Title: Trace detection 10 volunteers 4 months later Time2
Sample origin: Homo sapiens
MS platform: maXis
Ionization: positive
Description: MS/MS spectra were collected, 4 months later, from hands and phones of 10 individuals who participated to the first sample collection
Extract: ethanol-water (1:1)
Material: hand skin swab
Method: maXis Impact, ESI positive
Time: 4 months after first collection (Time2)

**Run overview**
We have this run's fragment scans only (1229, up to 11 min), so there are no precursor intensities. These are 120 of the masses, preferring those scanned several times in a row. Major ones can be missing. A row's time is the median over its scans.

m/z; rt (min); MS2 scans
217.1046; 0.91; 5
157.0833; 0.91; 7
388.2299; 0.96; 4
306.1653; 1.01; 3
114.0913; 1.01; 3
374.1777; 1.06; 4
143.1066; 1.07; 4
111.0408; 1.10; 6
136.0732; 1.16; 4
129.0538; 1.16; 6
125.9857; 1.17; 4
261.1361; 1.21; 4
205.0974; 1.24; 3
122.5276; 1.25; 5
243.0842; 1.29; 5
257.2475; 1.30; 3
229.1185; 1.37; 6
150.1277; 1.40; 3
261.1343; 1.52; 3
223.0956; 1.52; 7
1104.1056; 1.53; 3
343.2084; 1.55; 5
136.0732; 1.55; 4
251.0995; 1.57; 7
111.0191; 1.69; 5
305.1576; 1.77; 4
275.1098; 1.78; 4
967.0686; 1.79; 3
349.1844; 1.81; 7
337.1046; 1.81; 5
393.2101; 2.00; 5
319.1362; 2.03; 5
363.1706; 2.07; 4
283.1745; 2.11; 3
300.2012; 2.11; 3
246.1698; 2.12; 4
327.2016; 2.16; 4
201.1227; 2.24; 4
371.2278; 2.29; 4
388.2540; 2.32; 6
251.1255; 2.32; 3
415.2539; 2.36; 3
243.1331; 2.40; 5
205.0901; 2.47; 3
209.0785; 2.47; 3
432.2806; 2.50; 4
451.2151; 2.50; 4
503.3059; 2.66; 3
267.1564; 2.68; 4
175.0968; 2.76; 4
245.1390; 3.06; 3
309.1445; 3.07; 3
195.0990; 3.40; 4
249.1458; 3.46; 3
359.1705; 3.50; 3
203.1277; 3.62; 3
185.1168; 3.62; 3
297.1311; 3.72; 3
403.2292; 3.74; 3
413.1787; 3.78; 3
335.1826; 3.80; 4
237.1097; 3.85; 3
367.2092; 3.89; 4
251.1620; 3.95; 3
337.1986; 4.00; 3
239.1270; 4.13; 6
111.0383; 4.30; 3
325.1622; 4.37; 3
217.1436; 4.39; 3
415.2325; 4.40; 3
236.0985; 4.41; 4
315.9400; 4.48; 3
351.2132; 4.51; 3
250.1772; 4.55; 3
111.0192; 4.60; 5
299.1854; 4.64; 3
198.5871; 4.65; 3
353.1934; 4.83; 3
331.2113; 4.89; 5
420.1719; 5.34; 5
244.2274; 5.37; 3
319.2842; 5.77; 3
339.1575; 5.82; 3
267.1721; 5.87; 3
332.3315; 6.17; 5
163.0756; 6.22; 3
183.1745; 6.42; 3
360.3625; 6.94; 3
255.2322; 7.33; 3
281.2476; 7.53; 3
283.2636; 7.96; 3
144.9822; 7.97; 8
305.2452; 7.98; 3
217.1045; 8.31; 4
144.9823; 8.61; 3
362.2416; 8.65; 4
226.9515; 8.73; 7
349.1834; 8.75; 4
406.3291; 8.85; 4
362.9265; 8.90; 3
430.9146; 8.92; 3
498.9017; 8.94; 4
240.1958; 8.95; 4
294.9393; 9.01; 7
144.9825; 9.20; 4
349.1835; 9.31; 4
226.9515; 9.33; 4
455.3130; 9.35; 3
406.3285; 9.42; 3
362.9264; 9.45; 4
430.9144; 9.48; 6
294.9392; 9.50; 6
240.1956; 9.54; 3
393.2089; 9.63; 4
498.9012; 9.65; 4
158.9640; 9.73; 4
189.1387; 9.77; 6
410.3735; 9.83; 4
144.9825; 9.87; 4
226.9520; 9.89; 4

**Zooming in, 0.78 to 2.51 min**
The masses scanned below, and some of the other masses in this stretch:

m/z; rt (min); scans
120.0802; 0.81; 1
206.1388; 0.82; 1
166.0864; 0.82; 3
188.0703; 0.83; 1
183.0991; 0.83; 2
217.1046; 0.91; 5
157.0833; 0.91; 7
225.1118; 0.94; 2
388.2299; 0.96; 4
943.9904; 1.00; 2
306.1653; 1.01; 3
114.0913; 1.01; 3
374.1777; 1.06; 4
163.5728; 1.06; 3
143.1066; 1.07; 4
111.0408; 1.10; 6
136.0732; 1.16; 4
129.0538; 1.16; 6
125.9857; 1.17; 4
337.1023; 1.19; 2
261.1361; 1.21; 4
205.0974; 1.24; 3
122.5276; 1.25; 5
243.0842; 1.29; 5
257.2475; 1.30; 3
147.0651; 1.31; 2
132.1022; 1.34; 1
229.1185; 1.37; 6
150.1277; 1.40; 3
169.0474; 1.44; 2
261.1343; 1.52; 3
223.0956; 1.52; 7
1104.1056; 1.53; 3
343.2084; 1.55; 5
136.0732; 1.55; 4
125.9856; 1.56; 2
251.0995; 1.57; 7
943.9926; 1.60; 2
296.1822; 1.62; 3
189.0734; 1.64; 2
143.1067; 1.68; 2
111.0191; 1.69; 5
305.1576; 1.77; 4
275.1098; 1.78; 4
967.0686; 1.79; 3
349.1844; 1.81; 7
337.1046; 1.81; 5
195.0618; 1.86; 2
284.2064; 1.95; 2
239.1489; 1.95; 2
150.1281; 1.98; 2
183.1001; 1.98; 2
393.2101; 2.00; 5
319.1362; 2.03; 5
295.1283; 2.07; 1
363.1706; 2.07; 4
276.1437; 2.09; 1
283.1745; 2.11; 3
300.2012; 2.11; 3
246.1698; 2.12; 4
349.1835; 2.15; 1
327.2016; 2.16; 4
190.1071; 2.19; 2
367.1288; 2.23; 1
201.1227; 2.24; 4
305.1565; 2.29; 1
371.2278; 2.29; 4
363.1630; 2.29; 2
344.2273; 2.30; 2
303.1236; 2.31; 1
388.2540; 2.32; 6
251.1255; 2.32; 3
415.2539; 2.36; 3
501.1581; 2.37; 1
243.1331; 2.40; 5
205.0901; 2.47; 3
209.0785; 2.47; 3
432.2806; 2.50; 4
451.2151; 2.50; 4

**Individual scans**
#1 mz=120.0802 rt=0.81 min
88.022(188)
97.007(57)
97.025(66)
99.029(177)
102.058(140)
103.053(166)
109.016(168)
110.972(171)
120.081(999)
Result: Ion formula probably C8H10N+. Possibly formed in the source.

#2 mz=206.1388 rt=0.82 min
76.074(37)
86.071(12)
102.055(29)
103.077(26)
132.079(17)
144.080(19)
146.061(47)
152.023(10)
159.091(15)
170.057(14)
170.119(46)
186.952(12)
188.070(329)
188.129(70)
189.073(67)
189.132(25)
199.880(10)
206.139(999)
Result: Ion formula probably C9H20NO4+.

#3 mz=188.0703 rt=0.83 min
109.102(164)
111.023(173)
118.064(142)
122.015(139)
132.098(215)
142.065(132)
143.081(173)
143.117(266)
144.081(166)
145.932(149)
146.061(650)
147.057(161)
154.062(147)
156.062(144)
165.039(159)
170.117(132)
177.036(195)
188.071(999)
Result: Ion formula probably C11H10NO2+. Much of the strong signal is not assigned to this ion.

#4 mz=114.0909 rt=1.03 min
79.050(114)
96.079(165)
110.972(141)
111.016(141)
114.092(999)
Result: Composition C6H12NO+; not identified further. This scan alone may not settle the call.

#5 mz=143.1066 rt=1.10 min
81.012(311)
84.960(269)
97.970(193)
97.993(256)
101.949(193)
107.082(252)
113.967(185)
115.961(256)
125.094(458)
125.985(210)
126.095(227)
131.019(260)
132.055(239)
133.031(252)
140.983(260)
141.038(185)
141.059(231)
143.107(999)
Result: Composition C8H15O2+; not identified further. Much of the strong signal is not assigned to this ion.

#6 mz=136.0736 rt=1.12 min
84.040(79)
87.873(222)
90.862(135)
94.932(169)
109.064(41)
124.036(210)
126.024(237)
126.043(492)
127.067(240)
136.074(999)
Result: Ion formula probably C6H11NNaO+. This ion alone may not settle the call.

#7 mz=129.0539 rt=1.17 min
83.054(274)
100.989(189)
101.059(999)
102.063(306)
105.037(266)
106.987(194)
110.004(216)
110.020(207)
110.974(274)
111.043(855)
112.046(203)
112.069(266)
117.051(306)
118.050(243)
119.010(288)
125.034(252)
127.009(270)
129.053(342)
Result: Ion formula probably C6H9O3+. Much of the strong signal is not assigned to this ion.

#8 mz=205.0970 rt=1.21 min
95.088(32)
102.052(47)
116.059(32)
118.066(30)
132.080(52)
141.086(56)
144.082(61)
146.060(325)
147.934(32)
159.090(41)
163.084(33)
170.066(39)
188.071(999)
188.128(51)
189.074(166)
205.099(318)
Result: [M+H]+ of C11H12N2O2, probably Tryptophan, NC(Cc1c[nH]c2ccccc12)C(=O)O. Confidence 0.80. Class: Indoles and derivatives.
Peaks: 205.099 C11H13N2O2+ precursor; 188.071 C11H10NO2+; 146.060 C9H8NO+; 144.082 C10H10N+; 132.080 C9H10N+ from *Cc1c[nH]c2ccccc12
Chance of each structure for C11H12N2O2 [M+H]+: 80% Tryptophan, NC(Cc1c[nH]c2ccccc12)C(=O)O; 20% something else

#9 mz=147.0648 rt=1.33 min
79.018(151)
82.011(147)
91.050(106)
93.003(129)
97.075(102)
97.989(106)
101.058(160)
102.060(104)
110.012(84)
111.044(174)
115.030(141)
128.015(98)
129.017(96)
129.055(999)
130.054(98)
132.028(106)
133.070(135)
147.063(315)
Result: C6H11O4+; most likely C6H10O4 as [M+H]+. No structure assigned. Confidence 0.85.
Peaks: 129.055 C6H9O3+; 111.044 C6H7O2+; 79.018 C5H3O+

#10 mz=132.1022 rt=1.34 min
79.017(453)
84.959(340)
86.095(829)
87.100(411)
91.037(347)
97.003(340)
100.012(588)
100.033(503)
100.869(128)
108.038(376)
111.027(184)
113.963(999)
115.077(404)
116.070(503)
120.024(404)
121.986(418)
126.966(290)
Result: Composition C6H14NO2+; not identified further. Much of the strong signal is not assigned to this ion.

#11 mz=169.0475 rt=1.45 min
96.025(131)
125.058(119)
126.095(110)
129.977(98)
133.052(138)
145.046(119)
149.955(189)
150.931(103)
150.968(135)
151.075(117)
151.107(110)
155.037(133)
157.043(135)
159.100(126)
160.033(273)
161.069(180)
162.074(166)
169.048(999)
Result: Ion formula probably C6H10NaO4+. This ion alone may not settle the call.

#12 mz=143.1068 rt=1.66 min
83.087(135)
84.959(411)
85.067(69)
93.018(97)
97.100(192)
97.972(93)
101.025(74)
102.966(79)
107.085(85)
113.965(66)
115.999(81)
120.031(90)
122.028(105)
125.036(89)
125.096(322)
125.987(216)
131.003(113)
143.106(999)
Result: Composition C8H15O2+; not identified further.

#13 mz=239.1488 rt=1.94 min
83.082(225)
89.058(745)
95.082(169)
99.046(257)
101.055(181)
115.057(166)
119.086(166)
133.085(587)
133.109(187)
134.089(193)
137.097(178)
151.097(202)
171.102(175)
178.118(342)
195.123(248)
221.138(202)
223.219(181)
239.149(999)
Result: Ion formula probably C10H23O6+.

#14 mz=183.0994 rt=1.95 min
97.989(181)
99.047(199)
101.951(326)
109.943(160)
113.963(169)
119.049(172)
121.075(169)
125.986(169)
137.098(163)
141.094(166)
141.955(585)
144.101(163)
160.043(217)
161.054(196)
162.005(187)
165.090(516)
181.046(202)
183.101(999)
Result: Ion formula probably C10H15O3+. This scan alone may not settle the call. Much of the strong signal is not assigned to this ion.

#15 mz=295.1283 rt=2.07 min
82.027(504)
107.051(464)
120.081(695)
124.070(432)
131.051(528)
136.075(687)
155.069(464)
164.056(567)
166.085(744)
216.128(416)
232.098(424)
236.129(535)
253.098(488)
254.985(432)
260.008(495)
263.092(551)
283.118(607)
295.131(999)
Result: Ion formula probably C14H19N2O5+. This scan alone may not settle the call.

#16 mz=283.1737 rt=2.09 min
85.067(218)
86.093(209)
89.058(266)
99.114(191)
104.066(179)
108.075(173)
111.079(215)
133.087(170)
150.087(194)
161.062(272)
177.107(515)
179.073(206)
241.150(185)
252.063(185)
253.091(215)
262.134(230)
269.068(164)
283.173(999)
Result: Composition C12H27O7+; not identified further. This scan alone may not settle the call. Much of the strong signal is not assigned to this ion.

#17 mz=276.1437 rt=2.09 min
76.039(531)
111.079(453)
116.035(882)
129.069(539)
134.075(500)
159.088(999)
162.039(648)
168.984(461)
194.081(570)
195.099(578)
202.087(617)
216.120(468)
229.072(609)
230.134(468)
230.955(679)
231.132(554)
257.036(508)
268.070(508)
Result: Ion formula probably C12H22NO6+.

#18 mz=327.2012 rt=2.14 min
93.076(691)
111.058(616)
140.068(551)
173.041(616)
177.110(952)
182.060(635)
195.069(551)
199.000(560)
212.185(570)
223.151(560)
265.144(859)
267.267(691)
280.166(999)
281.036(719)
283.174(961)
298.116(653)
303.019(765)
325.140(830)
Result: Ion formula probably C14H31O8+. This scan alone may not settle the call.

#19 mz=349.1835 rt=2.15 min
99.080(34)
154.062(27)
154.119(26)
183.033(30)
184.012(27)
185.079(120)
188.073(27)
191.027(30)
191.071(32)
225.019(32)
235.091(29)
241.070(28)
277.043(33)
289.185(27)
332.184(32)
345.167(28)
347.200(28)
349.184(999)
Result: Ion formula probably C14H30NaO8+. This ion alone may not settle the call.

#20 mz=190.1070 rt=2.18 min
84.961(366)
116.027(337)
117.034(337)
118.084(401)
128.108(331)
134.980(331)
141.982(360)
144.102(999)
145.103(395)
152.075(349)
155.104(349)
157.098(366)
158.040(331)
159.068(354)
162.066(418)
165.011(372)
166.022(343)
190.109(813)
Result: Ion formula probably C8H16NO4+. Much of the strong signal is not assigned to this ion.

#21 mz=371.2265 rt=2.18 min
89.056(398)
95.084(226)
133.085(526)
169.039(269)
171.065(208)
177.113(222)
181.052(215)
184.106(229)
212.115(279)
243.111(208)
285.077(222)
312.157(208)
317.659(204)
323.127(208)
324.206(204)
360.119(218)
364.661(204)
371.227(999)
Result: Ion formula probably C16H35O9+. This scan alone may not settle the call. Much of the strong signal is not assigned to this ion.

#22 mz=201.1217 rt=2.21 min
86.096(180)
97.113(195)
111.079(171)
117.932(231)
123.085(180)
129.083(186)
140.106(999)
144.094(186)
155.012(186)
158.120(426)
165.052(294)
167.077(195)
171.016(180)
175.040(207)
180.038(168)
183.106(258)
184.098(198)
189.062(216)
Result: Composition C9H17N2O3+; not identified further. This scan alone may not settle the call. Much of the strong signal is not assigned to this ion.

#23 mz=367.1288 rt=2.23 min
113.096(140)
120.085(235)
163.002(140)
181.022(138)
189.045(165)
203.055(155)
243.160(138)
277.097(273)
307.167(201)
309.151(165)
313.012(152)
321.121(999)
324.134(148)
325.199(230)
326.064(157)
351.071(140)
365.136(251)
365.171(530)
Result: Ion formula probably C20H19N2O5+.

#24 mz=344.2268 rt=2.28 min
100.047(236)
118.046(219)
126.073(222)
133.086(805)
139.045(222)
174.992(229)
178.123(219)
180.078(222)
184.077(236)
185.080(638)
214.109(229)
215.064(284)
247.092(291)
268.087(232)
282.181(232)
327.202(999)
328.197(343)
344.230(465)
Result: Composition C14H34NO8+; not identified further. This scan alone may not settle the call.

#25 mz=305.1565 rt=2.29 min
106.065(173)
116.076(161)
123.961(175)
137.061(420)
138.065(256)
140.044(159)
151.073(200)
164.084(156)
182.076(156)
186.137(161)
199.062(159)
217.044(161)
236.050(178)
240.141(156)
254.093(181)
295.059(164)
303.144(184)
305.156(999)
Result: Ion formula probably C12H26NaO7+. This ion alone may not settle the call.

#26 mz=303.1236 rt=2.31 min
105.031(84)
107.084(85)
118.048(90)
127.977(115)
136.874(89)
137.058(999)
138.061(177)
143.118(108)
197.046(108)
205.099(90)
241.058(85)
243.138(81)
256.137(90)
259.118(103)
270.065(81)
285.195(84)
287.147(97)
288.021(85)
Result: Ion formula probably C17H19O5+. This scan alone may not settle the call. Confidence 0.74.
Peaks: 205.099 C16H13+; 197.046 C9H9O5+; 137.058 C8H9O2+; 107.084 C8H11+

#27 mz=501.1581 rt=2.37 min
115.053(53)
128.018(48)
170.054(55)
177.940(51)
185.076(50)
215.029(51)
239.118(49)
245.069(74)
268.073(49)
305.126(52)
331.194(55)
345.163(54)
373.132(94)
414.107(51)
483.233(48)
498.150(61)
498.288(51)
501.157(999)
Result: Composition C20H30NaO13+; not identified further. This ion alone may not settle the call.

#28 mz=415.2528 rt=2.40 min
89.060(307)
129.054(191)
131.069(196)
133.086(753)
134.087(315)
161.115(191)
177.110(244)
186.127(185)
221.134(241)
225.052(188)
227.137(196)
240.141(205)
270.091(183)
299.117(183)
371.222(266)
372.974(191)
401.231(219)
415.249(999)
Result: Composition C18H39O10+; not identified further. This scan alone may not settle the call.

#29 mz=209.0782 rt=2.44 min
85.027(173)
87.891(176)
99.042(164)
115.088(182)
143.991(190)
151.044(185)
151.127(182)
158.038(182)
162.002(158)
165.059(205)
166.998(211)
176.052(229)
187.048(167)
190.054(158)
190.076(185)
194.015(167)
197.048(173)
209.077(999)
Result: Ion formula probably C9H14NaO4+. This ion alone may not settle the call. Much of the strong signal is not assigned to this ion.

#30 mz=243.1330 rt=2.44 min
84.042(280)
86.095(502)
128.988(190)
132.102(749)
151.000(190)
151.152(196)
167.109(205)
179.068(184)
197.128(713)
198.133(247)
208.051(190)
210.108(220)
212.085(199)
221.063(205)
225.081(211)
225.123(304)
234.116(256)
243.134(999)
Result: Ion formula probably C11H19N2O4+. Much of the strong signal is not assigned to this ion.

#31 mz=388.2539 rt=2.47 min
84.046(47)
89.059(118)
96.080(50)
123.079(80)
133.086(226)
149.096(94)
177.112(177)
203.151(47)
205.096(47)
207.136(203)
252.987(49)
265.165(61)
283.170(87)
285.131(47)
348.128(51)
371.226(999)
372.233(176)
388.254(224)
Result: [M+NH4]+ of C16H34O9, probably Octaethylene glycol, OCCOCCOCCOCCOCCOCCOCCOCCO. Confidence 0.79. Class: Organooxygen compounds.
Peaks: 388.254 C16H38NO9+ precursor; 371.226 C16H35O9+; 207.136 C13H19O2+; 177.112 C8H17O4+ from *CCOCCOCCOCCO; 149.096 C10H13O+; 133.086 C6H13O3+ from *CCOCCOCCO; 123.079 C8H11O+; 89.059 C4H9O2+ from *CCOCCO
Chance of each structure for C16H34O9 [M+NH4]+: 79% Octaethylene glycol, OCCOCCOCCOCCOCCOCCOCCOCCO; 21% something else

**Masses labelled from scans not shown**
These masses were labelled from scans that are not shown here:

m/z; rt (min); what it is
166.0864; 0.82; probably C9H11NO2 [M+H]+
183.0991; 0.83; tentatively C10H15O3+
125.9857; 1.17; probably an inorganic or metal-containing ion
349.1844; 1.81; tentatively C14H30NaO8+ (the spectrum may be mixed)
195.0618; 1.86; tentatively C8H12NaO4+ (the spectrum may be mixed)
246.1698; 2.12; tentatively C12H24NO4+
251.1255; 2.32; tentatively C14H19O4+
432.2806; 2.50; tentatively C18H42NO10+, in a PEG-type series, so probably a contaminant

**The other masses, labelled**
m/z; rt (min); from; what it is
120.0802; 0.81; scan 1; tentatively C8H10N+
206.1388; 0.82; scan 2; tentatively C9H20NO4+
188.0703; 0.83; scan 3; tentatively C11H10NO2+ (the spectrum may be mixed)
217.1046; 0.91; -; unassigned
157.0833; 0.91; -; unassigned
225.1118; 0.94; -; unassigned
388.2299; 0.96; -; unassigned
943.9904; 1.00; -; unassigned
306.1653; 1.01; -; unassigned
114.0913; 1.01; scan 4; probably C6H12NO+
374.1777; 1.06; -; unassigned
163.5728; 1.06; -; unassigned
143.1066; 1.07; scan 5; probably C8H15O2+ (the spectrum may be mixed)
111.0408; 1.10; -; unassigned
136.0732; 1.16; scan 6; tentatively C6H11NNaO+
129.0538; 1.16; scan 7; tentatively C6H9O3+ (the spectrum may be mixed)
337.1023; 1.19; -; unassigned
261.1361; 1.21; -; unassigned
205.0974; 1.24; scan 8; likely Tryptophan, C11H12N2O2 [M+H]+
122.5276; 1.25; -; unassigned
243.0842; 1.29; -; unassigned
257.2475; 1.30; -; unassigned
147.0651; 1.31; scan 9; probably C6H10O4 [M+H]+
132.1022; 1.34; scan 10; probably C6H14NO2+ (the spectrum may be mixed)
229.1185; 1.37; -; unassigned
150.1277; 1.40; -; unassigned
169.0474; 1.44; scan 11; tentatively C6H10NaO4+
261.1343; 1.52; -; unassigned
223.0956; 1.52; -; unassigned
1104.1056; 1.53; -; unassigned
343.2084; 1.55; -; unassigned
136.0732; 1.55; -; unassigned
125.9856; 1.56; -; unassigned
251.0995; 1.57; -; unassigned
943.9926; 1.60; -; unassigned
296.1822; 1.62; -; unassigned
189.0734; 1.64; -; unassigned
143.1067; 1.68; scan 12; probably C8H15O2+
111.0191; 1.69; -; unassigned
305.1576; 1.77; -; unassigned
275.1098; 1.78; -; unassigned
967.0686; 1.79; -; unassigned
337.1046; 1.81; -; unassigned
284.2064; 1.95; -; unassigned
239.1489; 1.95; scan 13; tentatively C10H23O6+, in a PEG-type series, so probably a contaminant
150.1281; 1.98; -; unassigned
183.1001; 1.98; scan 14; tentatively C10H15O3+ (the spectrum may be mixed)
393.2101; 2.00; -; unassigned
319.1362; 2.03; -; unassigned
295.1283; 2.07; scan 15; tentatively C14H19N2O5+
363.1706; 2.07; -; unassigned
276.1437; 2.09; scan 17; tentatively C12H22NO6+
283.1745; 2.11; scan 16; probably C12H27O7+ (the spectrum may be mixed), in a PEG-type series, so probably a contaminant
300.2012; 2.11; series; likely an ethoxylated polymer, one of a series 44.026 Da apart in neutral mass
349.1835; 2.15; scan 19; tentatively C14H30NaO8+
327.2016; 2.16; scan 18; tentatively C14H31O8+, in a PEG-type series, so probably a contaminant
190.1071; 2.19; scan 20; tentatively C8H16NO4+ (the spectrum may be mixed)
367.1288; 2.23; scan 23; tentatively C20H19N2O5+
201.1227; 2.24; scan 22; probably C9H17N2O3+ (the spectrum may be mixed)
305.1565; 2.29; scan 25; tentatively C12H26NaO7+
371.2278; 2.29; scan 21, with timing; probably [M+H]+ of the molecule that gives 388.2540 (likely Octaethylene glycol), usually a lab contaminant
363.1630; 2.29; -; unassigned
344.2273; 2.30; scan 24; probably C14H34NO8+, in a PEG-type series, so probably a contaminant
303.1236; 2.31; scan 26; tentatively C17H19O5+
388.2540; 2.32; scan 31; likely Octaethylene glycol, C16H34O9 [M+NH4]+, usually a lab contaminant
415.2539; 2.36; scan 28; probably C18H39O10+, in a PEG-type series, so probably a contaminant
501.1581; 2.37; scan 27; probably C20H30NaO13+
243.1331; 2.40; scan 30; tentatively C11H19N2O4+ (the spectrum may be mixed)
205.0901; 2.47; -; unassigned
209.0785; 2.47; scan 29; tentatively C9H14NaO4+ (the spectrum may be mixed)
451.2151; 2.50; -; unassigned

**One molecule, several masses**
- At 2.32 min, 2 masses probably come from one molecule, likely Octaethylene glycol (C16H34O9), usually a lab contaminant: 388.2540 [M+NH4]+ and 371.2278 [M+H]+.